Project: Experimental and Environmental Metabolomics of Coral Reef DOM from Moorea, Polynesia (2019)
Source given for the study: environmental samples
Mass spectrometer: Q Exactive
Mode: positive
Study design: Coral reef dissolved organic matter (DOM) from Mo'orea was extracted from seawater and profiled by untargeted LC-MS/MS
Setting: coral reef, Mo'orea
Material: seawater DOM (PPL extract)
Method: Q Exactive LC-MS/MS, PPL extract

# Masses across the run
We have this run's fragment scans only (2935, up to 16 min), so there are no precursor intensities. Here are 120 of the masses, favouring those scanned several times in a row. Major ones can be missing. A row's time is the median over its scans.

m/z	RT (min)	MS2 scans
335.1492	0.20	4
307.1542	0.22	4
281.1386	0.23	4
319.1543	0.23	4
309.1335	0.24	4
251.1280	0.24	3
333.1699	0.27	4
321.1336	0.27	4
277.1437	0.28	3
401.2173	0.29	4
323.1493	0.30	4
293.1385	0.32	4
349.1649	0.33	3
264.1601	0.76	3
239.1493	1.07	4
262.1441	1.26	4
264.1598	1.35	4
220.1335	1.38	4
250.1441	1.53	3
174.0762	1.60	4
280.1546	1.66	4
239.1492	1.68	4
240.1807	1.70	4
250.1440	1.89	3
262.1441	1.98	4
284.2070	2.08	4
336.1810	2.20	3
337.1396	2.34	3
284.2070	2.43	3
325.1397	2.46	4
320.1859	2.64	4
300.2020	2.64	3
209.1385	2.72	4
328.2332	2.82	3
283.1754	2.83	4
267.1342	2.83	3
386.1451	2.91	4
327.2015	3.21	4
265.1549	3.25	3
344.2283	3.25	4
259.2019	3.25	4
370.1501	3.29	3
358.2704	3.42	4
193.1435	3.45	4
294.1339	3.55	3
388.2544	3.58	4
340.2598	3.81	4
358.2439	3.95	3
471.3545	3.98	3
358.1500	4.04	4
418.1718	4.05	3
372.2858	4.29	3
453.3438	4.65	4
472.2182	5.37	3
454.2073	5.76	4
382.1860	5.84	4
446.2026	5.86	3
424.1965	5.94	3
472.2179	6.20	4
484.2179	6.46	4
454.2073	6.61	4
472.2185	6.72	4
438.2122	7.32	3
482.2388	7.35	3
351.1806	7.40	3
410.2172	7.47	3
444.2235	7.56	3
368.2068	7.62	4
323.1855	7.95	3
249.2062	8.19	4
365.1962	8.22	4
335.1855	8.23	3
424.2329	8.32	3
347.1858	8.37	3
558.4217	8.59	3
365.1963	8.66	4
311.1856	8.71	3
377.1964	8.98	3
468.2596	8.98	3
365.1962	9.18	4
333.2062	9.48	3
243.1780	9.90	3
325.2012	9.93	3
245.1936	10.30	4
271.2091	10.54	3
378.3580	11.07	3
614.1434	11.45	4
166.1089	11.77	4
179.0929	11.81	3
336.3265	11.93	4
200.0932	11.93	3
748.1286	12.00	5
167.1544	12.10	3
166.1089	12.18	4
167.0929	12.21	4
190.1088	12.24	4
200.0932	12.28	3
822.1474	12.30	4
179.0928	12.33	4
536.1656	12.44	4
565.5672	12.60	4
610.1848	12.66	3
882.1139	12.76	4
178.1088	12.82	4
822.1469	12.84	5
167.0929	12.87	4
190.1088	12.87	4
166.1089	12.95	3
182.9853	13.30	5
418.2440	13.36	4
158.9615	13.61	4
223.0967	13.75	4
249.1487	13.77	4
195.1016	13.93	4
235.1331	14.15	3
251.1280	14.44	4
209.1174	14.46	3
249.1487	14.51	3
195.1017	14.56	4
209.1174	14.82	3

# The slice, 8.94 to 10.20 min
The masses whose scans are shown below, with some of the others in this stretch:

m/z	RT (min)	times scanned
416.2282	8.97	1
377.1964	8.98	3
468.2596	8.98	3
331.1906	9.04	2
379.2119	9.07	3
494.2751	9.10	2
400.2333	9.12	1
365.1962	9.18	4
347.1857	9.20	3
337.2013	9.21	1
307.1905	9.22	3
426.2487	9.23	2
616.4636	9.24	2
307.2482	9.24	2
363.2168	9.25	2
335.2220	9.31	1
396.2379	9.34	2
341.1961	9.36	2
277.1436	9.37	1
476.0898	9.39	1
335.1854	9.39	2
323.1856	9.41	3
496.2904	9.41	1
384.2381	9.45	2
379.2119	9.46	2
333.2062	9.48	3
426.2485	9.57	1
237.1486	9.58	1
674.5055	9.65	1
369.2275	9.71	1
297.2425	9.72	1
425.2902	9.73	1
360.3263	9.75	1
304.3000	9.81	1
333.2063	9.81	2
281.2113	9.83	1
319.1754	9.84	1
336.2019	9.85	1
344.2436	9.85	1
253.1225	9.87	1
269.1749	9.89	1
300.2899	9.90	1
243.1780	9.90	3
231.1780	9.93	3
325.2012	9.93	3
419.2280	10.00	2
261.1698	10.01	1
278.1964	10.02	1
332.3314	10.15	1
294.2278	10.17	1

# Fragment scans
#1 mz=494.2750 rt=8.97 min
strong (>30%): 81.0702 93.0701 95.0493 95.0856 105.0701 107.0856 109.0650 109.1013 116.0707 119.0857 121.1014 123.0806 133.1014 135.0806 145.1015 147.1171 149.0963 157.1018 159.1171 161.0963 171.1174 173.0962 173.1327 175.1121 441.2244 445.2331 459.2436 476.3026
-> Ion formula C26H40NO8+; adduct and structure open.
Peak assignments: 81.0702: C6H9+ | 93.0701: C7H9+ | 95.0493: C6H7O+ | 95.0856: C7H11+ | 105.0701: C8H9+ | 107.0856: C8H11+ | 109.0650: C7H9O+ | 109.1013: C8H13+ | 119.0857: C9H11+ | 121.1014: C9H13+ | 123.0806: C8H11O+ | 133.1014: C10H13+ | 135.0806: C9H11O+ | 145.1015: C11H13+ | 147.1171: C11H15+ | 149.0963: C10H13O+ | 157.1018: C12H13+ | 159.1171: C12H15+ | 161.0963: C11H13O+ | 171.1174: C13H15+ | 173.0962: C12H13O+ | 173.1327: C13H17+ | 175.1121: C12H15O+

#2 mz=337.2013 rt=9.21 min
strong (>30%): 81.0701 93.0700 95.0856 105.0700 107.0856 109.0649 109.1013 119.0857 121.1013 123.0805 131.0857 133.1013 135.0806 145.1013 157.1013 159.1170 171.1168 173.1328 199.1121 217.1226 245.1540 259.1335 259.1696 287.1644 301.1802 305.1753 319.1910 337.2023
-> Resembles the [M+H]+ spectrum of Verrucarol (CC1=CC2OC3CC(O)C(C)(C2(CO)CC1)C31CO1, m/z 267.1591); the precursor differs by +C4H6O. 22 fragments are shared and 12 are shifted. Formula C19H28O5, [M+H]+. The scaffold is a hypothesis.
Peak assignments: 81.0701: C6H9+ | 93.0700: C7H9+ | 95.0856: C7H11+ | 105.0700: C8H9+ | 107.0856: C8H11+ | 109.0649: C7H9O+ | 109.1013: C8H13+ | 119.0857: C9H11+ | 121.1013: C9H13+ | 123.0805: C8H11O+ | 131.0857: C10H11+ | 133.1013: C10H13+ | 135.0806: C9H11O+ | 145.1013: C11H13+ (loss of C8H16O5) | 157.1013: C12H13+ (loss of C7H16O5) | 159.1170: C12H15+ (loss of C7H14O5) | 171.1168: C13H15+ (loss of C6H14O5) | 217.1226: C14H17O2+ (loss of C5H12O3) | 245.1540: C16H21O2+ (loss of C3H8O3) | 259.1696: C17H23O2+ (loss of C2H6O3) | 301.1802: C19H25O3+ (loss of 2 H2O) | 319.1910: C19H27O4+ (loss of H2O) | 337.2023: precursor

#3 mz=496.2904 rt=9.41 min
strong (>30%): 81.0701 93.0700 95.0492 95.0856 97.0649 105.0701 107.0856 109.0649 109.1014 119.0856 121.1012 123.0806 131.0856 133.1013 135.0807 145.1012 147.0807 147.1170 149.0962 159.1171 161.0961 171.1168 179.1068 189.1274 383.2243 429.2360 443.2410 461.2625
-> Ion formula C26H42NO8+; adduct and structure open.
Peak assignments: 81.0701: C6H9+ | 93.0700: C7H9+ | 95.0492: C6H7O+ | 95.0856: C7H11+ | 97.0649: C6H9O+ | 105.0701: C8H9+ | 107.0856: C8H11+ | 109.0649: C7H9O+ | 109.1014: C8H13+ | 119.0856: C9H11+ | 121.1012: C9H13+ | 123.0806: C8H11O+ | 131.0856: C10H11+ | 133.1013: C10H13+ | 135.0807: C9H11O+ | 145.1012: C11H13+ | 147.0807: C10H11O+ | 147.1170: C11H15+ | 149.0962: C10H13O+ | 159.1171: C12H15+ | 161.0961: C11H13O+ | 171.1168: C13H15+ | 179.1068: C11H15O2+ | 189.1274: C13H17O+ | 429.2360: C21H35NO8+•

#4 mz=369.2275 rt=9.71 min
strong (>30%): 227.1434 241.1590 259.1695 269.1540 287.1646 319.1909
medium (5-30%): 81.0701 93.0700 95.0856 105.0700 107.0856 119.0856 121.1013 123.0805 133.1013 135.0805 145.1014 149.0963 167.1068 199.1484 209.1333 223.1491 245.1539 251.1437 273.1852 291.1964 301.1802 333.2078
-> Ion C20H33O6+, likely [M+H]+ of C20H32O6; structure open.
Peak assignments: 81.0701: C6H9+ | 93.0700: C7H9+ | 95.0856: C7H11+ | 105.0700: C8H9+ | 107.0856: C8H11+ | 119.0856: C9H11+ | 121.1013: C9H13+ | 123.0805: C8H11O+ | 133.1013: C10H13+ | 135.0805: C9H11O+ | 145.1014: C11H13+ | 149.0963: C10H13O+ | 167.1068: C10H15O2+ | 199.1484: C15H19+ | 223.1491: C17H19+ | 241.1590: C17H21O+ | 251.1437: C18H19O+ | 259.1695: C17H23O2+ | 269.1540: C18H21O2+ | 273.1852: C18H25O2+ | 287.1646: C18H23O3+ | 291.1964: C18H27O3+ (loss of C2H6O3) | 301.1802: C19H25O3+ | 319.1909: C19H27O4+

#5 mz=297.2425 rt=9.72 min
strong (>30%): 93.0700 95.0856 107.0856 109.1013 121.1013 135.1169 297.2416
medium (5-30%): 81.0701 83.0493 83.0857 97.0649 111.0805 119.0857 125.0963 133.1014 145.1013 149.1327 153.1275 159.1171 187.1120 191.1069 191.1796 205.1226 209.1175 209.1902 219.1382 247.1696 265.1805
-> Ion formula C18H33O3+; adduct and structure open.
Peak assignments: 81.0701: C6H9+ | 83.0493: C5H7O+ | 83.0857: C6H11+ | 93.0700: C7H9+ | 95.0856: C7H11+ | 97.0649: C6H9O+ | 107.0856: C8H11+ (loss of C10H22O3) | 109.1013: C8H13+ (loss of C10H20O3) | 111.0805: C7H11O+ (loss of C11H22O2) | 119.0857: C9H11+ | 121.1013: C9H13+ (loss of C9H20O3) | 125.0963: C8H13O+ (loss of C10H20O2) | 133.1014: C10H13+ | 135.1169: C10H15+ (loss of C8H18O3) | 145.1013: C11H13+ | 149.1327: C11H17+ (loss of C7H16O3) | 153.1275: C10H17O+ (loss of C8H16O2) | 159.1171: C12H15+ | 191.1796: C14H23+ (loss of C4H10O3) | 209.1902: C14H25O+ (loss of C4H8O2) | 297.2416: precursor

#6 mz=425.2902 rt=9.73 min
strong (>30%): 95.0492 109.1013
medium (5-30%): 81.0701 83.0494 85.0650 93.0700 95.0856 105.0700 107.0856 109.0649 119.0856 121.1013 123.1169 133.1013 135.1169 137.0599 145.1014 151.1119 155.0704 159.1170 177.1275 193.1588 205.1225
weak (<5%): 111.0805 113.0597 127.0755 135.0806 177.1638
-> Ion formula C24H41O6+; adduct and structure open.
Peak assignments: 81.0701: C6H9+ | 83.0494: C5H7O+ | 85.0650: C5H9O+ | 93.0700: C7H9+ | 95.0492: C6H7O+ | 95.0856: C7H11+ | 105.0700: C8H9+ | 107.0856: C8H11+ | 109.0649: C7H9O+ | 109.1013: C8H13+ | 111.0805: C7H11O+ | 113.0597: C6H9O2+ | 119.0856: C9H11+ | 121.1013: C9H13+ | 123.1169: C9H15+ | 127.0755: C7H11O2+ | 133.1013: C10H13+ | 135.0806: C9H11O+ | 135.1169: C10H15+ | 137.0599: C8H9O2+ | 145.1014: C11H13+ | 151.1119: C10H15O+ | 155.0704: C8H11O3+ | 159.1170: C12H15+ | 177.1275: C12H17O+ | 177.1638: C13H21+ | 193.1588: C13H21O+ | 205.1225: C13H17O2+

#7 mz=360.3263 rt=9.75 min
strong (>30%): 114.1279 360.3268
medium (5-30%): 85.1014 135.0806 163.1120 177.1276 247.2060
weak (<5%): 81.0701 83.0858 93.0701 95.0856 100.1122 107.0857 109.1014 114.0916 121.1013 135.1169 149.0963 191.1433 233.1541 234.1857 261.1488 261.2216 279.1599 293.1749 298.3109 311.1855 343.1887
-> Ion C24H42NO+, likely [M+H]+ of C24H41NO; structure open.
Peak assignments: 81.0701: C6H9+ | 83.0858: C6H11+ | 85.1014: C6H13+ | 93.0701: C7H9+ | 95.0856: C7H11+ | 100.1122: C6H14N+ | 107.0857: C8H11+ | 109.1014: C8H13+ | 114.0916: C6H12NO+ | 114.1279: C7H16N+ | 121.1013: C9H13+ | 135.0806: C9H11O+ | 135.1169: C10H15+ | 149.0963: C10H13O+ | 163.1120: C11H15O+ (loss of C13H27N) | 177.1276: C12H17O+ (loss of C12H25N) | 191.1433: C13H19O+ (loss of C11H23N) | 234.1857: C15H24NO+ (loss of C9H18) | 247.2060: C17H27O+ (loss of C7H15N) | 261.2216: C18H29O+ (loss of C6H13N) | 360.3268: precursor

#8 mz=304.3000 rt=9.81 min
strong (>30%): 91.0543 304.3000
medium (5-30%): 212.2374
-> [M]+ of C21H38N: Benzododecinium, CCCCCCCCCCCC[N+](C)(C)Cc1ccccc1, or an isomer much like it. Class: Benzene and substituted derivatives.
Peak assignments: 91.0543: C7H7+ | 212.2374: C14H30N+ (loss of C7H8) | 304.3000: precursor

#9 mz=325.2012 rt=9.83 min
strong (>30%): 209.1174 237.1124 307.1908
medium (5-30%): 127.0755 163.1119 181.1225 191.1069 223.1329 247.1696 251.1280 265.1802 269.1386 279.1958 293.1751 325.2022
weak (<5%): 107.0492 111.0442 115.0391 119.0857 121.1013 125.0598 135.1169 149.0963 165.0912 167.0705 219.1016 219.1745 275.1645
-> Ion formula C18H29O5+; adduct and structure open.
Peak assignments: 127.0755: C7H11O2+ (loss of C11H18O3) | 163.1119: C11H15O+ (loss of C7H14O4) | 181.1225: C11H17O2+ (loss of C7H12O3) | 191.1069: C12H15O2+ (loss of C6H14O3) | 209.1174: C12H17O3+ (loss of C6H12O2) | 223.1329: C13H19O3+ (loss of C5H10O2) | 237.1124: C13H17O4+ (loss of C5H12O) | 247.1696: C16H23O2+ (loss of C2H6O3) | 251.1280: C14H19O4+ (loss of C4H10O) | 265.1802: C16H25O3+ (loss of C2H4O2) | 269.1386: C14H21O5+ (loss of C4H8) | 279.1958: C17H27O3+ (loss of CH2O2) | 293.1751: C17H25O4+ (loss of CH4O) | 307.1908: C18H27O4+ (loss of H2O) | 325.2022: precursor

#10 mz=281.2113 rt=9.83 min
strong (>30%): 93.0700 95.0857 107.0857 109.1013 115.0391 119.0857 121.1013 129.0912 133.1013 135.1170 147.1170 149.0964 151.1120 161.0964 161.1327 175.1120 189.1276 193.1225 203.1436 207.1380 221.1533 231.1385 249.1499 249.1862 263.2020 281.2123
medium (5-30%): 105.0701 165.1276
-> Ion formula C17H29O3+; adduct and structure open.
Peak assignments: 93.0700: C7H9+ (loss of C10H20O3) | 95.0857: C7H11+ (loss of C10H18O3) | 105.0701: C8H9+ (loss of C9H20O3) | 107.0857: C8H11+ (loss of C9H18O3) | 109.1013: C8H13+ (loss of C9H16O3) | 115.0391: C5H7O3+ (loss of C12H22) | 119.0857: C9H11+ (loss of C8H18O3) | 121.1013: C9H13+ (loss of C8H16O3) | 129.0912: C7H13O2+ (loss of C10H16O) | 133.1013: C10H13+ (loss of C7H16O3) | 135.1170: C10H15+ (loss of C7H14O3) | 147.1170: C11H15+ (loss of C6H14O3) | 149.0964: C10H13O+ (loss of C7H16O2) | 151.1120: C10H15O+ (loss of C7H14O2) | 161.1327: C12H17+ (loss of C5H12O3) | 165.1276: C11H17O+ (loss of C6H12O2) | 193.1225: C12H17O2+ (loss of C5H12O) | 203.1436: C14H19O+ | 207.1380: C13H19O2+ (loss of C4H10O) | 221.1533: C14H21O2+ (loss of C3H8O) | 249.1862: C16H25O2+ (loss of CH4O) | 281.2123: precursor

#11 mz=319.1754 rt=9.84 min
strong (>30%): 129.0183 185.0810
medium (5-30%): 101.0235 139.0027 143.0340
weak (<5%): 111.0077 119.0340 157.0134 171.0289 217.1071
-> Ion C15H27O7+, likely [M+H]+ of C15H26O7; structure open. Class: Carboxylic acids and derivatives.
Peak assignments: 101.0235: C4H5O3+ | 111.0077: C5H3O3+ | 129.0183: C5H5O4+ (loss of C10H22O3) | 143.0340: C6H7O4+ (loss of C9H20O3) | 157.0134: C6H5O5+ | 185.0810: C9H13O4+ (loss of C6H14O3)
Ranked candidates for C15H26O7 [M+H]+: CCCCOC(=O)CC(O)(CC(=O)OCCCC)C(=O)OC (in silico) 0.12 | CCCCOC(=O)CC(O)(CC(=O)OC)C(=O)OCCCC (in silico) 0.07 | CCCCOC(CC(=O)OC)(CC(=O)OCCC)C(=O)OC 0.03 | none of these 0.78

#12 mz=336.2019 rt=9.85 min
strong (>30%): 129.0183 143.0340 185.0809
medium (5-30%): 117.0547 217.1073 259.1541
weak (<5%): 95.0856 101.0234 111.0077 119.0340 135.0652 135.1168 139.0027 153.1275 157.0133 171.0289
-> Elutes with scan 11, and together they fit one molecule, C15H26O7, as [M+H]+ there and [M+NH4]+ here. So this ion is probably C15H30NO7+.
Peak assignments: 111.0077: C5H3O3+ | 117.0547: C5H9O3+ | 129.0183: C5H5O4+ | 143.0340: C6H7O4+ | 157.0133: C6H5O5+ | 217.1073: C10H17O5+ (loss of C5H13NO2) | 259.1541: C13H23O5+ (loss of C2H7NO2)
Ranked candidates for C15H26O7 [M+NH4]+: CCCCOC(=O)CC(O)(CC(=O)OCCCC)C(=O)OC (in silico) 0.08 | CCCCOC(=O)CC(O)(CC(=O)OC)C(=O)OCCCC (in silico) 0.04 | none of these 0.88

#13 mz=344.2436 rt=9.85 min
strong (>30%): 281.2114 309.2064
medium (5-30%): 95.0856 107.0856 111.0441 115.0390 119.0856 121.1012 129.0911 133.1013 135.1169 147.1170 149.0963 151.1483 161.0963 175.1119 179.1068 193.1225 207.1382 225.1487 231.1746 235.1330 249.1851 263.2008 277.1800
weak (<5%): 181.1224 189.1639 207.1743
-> Ion formula C18H34NO5+; adduct and structure open.
Peak assignments: 95.0856: C7H11+ | 107.0856: C8H11+ | 111.0441: C6H7O2+ | 115.0390: C5H7O3+ | 119.0856: C9H11+ | 121.1012: C9H13+ | 129.0911: C7H13O2+ | 133.1013: C10H13+ | 135.1169: C10H15+ | 147.1170: C11H15+ | 149.0963: C10H13O+ | 151.1483: C11H19+ (loss of C7H15NO5) | 161.0963: C11H13O+ | 175.1119: C12H15O+ | 179.1068: C11H15O2+ | 181.1224: C11H17O2+ (loss of C7H17NO3) | 189.1639: C14H21+ | 207.1743: C14H23O+ (loss of C4H11NO4) | 225.1487: C13H21O3+ (loss of C5H13NO2) | 231.1746: C16H23O+ | 249.1851: C16H25O2+ | 263.2008: C17H27O2+ | 277.1800: C17H25O3+ | 281.2114: C17H29O3+ (loss of CH5NO2) | 309.2064: C18H29O4+ (loss of H2O + NH3)

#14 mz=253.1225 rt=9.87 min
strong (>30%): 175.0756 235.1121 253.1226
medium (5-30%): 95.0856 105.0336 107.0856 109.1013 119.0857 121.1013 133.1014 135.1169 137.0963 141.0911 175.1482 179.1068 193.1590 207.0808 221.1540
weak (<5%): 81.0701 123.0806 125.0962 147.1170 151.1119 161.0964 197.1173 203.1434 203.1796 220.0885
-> Ion C17H17O2+, likely [M+H]+ of C17H16O2; structure open.
Peak assignments: 81.0701: C6H9+ (loss of C11H8O2) | 95.0856: C7H11+ (loss of C10H6O2) | 105.0336: C7H5O+ (loss of C10H12O) | 107.0856: C8H11+ (loss of C9H6O2) | 119.0857: C9H11+ (loss of C8H6O2) | 121.1013: C9H13+ (loss of C8H4O2) | 133.1014: C10H13+ (loss of C7H4O2) | 137.0963: C9H13O+ (loss of C8H4O) | 161.0964: C11H13O+ (loss of C6H4O) | 175.0756: C11H11O2+ (loss of C6H6) | 207.0808: C15H11O+ (loss of C2H6O) | 235.1121: C17H15O+ (loss of H2O) | 253.1226: precursor

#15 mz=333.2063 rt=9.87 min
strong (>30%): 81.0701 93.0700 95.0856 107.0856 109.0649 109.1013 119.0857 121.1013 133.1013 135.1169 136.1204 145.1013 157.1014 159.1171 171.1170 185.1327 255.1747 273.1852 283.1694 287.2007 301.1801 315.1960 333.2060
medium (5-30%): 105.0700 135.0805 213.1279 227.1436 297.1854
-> Ion C20H29O4+, likely [M+H]+ of C20H28O4; structure open.
Peak assignments: 81.0701: C6H9+ | 93.0700: C7H9+ | 95.0856: C7H11+ | 105.0700: C8H9+ | 107.0856: C8H11+ | 109.0649: C7H9O+ | 109.1013: C8H13+ | 119.0857: C9H11+ | 121.1013: C9H13+ | 133.1013: C10H13+ | 135.0805: C9H11O+ (loss of C11H18O3) | 135.1169: C10H15+ (loss of C10H14O4) | 145.1013: C11H13+ (loss of C9H16O4) | 157.1014: C12H13+ (loss of C8H16O4) | 159.1171: C12H15+ (loss of C8H14O4) | 171.1170: C13H15+ (loss of C7H14O4) | 185.1327: C14H17+ (loss of C6H12O4) | 213.1279: C15H17O+ (loss of C5H12O3) | 227.1436: C16H19O+ (loss of C4H10O3) | 255.1747: C18H23O+ (loss of C2H6O3) | 273.1852: C18H25O2+ (loss of C2H4O2) | 283.1694: C19H23O2+ | 287.2007: C19H27O2+ (loss of CH2O2) | 297.1854: C20H25O2+ (loss of 2 H2O) | 301.1801: C19H25O3+ (loss of CH4O) | 315.1960: C20H27O3+ (loss of H2O) | 333.2060: precursor

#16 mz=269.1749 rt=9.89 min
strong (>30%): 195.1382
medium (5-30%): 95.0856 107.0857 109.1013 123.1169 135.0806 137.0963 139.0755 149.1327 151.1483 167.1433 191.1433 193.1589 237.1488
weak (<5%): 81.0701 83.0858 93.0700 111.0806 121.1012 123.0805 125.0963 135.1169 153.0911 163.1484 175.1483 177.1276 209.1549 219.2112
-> Ion C15H25O4+, likely [M+H]+ of C15H24O4; structure open.
Peak assignments: 95.0856: C7H11+ (loss of C8H14O4) | 107.0857: C8H11+ (loss of C7H14O4) | 109.1013: C8H13+ (loss of C7H12O4) | 123.1169: C9H15+ (loss of C6H10O4) | 125.0963: C8H13O+ (loss of C7H12O3) | 135.0806: C9H11O+ (loss of C6H14O3) | 137.0963: C9H13O+ (loss of C6H12O3) | 139.0755: C8H11O2+ (loss of C7H14O2) | 149.1327: C11H17+ (loss of C4H8O4) | 151.1483: C11H19+ (loss of C4H6O4) | 167.1433: C11H19O+ (loss of C4H6O3) | 175.1483: C13H19+ (loss of C2H6O4) | 191.1433: C13H19O+ (loss of C2H6O3) | 193.1589: C13H21O+ (loss of C2H4O3) | 195.1382: C12H19O2+ (loss of C3H6O2) | 237.1488: C14H21O3+ (loss of CH4O)

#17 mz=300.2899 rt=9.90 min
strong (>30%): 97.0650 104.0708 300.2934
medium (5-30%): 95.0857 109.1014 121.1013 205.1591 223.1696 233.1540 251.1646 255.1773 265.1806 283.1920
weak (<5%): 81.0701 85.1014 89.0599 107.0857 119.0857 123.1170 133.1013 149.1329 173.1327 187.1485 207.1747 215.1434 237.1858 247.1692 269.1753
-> Fragments with one fitting formula: 104.0708 C4H10NO2+, 97.0650 C6H9O+, 95.0857 C7H11+, 89.0599 C4H9O2+, 85.1014 C6H13+, 81.0701 C6H9+. No formula scored well. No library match.

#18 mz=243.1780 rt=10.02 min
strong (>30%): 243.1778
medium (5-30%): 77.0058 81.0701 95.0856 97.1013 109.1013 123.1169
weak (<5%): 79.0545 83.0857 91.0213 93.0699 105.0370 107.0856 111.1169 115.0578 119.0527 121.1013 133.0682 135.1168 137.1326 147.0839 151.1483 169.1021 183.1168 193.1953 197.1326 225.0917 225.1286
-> Ion formula C14H27OS+; adduct and structure open.
Peak assignments: 77.0058: C2H5OS+ (loss of C12H22) | 79.0545: C6H7+ | 81.0701: C6H9+ (loss of C8H18OS) | 83.0857: C6H11+ (loss of C8H16OS) | 91.0213: C3H7OS+ (loss of C11H20) | 93.0699: C7H9+ | 95.0856: C7H11+ (loss of C7H16OS) | 97.1013: C7H13+ (loss of C7H14OS) | 105.0370: C4H9OS+ (loss of C10H18) | 107.0856: C8H11+ | 109.1013: C8H13+ (loss of C6H14OS) | 111.1169: C8H15+ (loss of C6H12OS) | 115.0578: C6H11S+ (loss of C8H16O) | 119.0527: C5H11OS+ (loss of C9H16) | 121.1013: C9H13+ | 123.1169: C9H15+ (loss of C5H12OS) | 133.0682: C6H13OS+ (loss of C8H14) | 135.1168: C10H15+ | 137.1326: C10H17+ (loss of C4H10OS) | 147.0839: C7H15OS+ (loss of C7H12) | 151.1483: C11H19+ (loss of C3H8OS) | 193.1953: C14H25+ (loss of H2OS) | 243.1778: precursor

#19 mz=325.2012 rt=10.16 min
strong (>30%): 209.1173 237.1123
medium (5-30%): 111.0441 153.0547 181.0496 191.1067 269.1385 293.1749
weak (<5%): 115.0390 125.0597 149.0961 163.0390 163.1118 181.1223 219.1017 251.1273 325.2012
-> Best ion formula, uncertain: C18H29O5+.
Peak assignments: 111.0441: C6H7O2+ | 153.0547: C8H9O3+ (loss of C10H20O2) | 181.0496: C9H9O4+ (loss of C9H20O) | 191.1067: C12H15O2+ (loss of C6H14O3) | 209.1173: C12H17O3+ (loss of C6H12O2) | 237.1123: C13H17O4+ (loss of C5H12O) | 269.1385: C14H21O5+ (loss of C4H8) | 293.1749: C17H25O4+ (loss of CH4O) | 325.2012: precursor

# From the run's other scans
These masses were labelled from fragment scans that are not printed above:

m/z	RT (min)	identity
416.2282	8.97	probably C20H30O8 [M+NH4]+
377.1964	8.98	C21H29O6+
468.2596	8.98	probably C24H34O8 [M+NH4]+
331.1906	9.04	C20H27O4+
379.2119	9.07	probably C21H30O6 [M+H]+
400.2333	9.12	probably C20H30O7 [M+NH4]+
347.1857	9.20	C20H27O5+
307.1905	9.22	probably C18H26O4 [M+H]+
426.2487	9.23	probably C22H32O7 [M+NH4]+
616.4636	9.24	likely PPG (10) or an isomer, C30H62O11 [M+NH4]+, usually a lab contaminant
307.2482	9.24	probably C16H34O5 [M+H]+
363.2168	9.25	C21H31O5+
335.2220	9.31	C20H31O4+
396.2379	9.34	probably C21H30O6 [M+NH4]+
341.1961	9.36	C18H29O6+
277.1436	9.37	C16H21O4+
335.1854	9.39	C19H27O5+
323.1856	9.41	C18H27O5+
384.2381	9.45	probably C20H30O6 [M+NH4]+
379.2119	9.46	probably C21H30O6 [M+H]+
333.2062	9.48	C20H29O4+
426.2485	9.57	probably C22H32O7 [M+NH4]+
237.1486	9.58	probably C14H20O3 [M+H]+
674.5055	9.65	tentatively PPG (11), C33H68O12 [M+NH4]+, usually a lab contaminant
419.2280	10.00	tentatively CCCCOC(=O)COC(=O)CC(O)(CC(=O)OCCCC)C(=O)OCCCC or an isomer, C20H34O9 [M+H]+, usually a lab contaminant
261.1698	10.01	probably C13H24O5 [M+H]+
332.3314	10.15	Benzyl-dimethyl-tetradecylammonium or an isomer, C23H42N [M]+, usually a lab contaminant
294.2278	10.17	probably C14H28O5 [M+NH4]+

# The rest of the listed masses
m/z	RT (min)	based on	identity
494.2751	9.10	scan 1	C26H40NO8+
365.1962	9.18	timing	probably [M+H-H2O]+ of the molecule that gives 400.2333 (C20H30O7)
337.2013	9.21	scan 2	probably C19H28O5 [M+H]+
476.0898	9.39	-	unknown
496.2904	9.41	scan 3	C26H42NO8+
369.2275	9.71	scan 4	probably C20H32O6 [M+H]+
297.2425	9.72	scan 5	C18H33O3+
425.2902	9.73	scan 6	C24H41O6+
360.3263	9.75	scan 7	probably C24H41NO [M+H]+
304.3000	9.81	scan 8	Benzododecinium or an isomer, C21H38N [M]+, usually a lab contaminant
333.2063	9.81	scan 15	probably C20H28O4 [M+H]+
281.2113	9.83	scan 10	C17H29O3+
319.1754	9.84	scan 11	probably C15H26O7 [M+H]+
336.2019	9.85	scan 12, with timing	probably [M+NH4]+ of the molecule that gives 319.1754 (C15H26O7)
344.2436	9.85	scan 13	C18H34NO5+
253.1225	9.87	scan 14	probably C17H16O2 [M+H]+
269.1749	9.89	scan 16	probably C15H24O4 [M+H]+
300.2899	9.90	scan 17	unknown
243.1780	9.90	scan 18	C14H27OS+
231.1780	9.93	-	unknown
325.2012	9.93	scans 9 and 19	C18H29O5+
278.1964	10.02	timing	probably [M+NH4]+ of the molecule that gives 261.1698 (C13H24O5)

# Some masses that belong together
- At 9.12 min, 2 masses probably come from one molecule, C20H30O7: 400.2333 [M+NH4]+ and 365.1962 [M+H-H2O]+.
- At 9.84 min, 2 masses probably come from one molecule, C15H26O7: 319.1754 [M+H]+ and 336.2019 [M+NH4]+.
- At 10.01 min, 2 masses probably come from one molecule, C13H24O5: 261.1698 [M+H]+ and 278.1964 [M+NH4]+.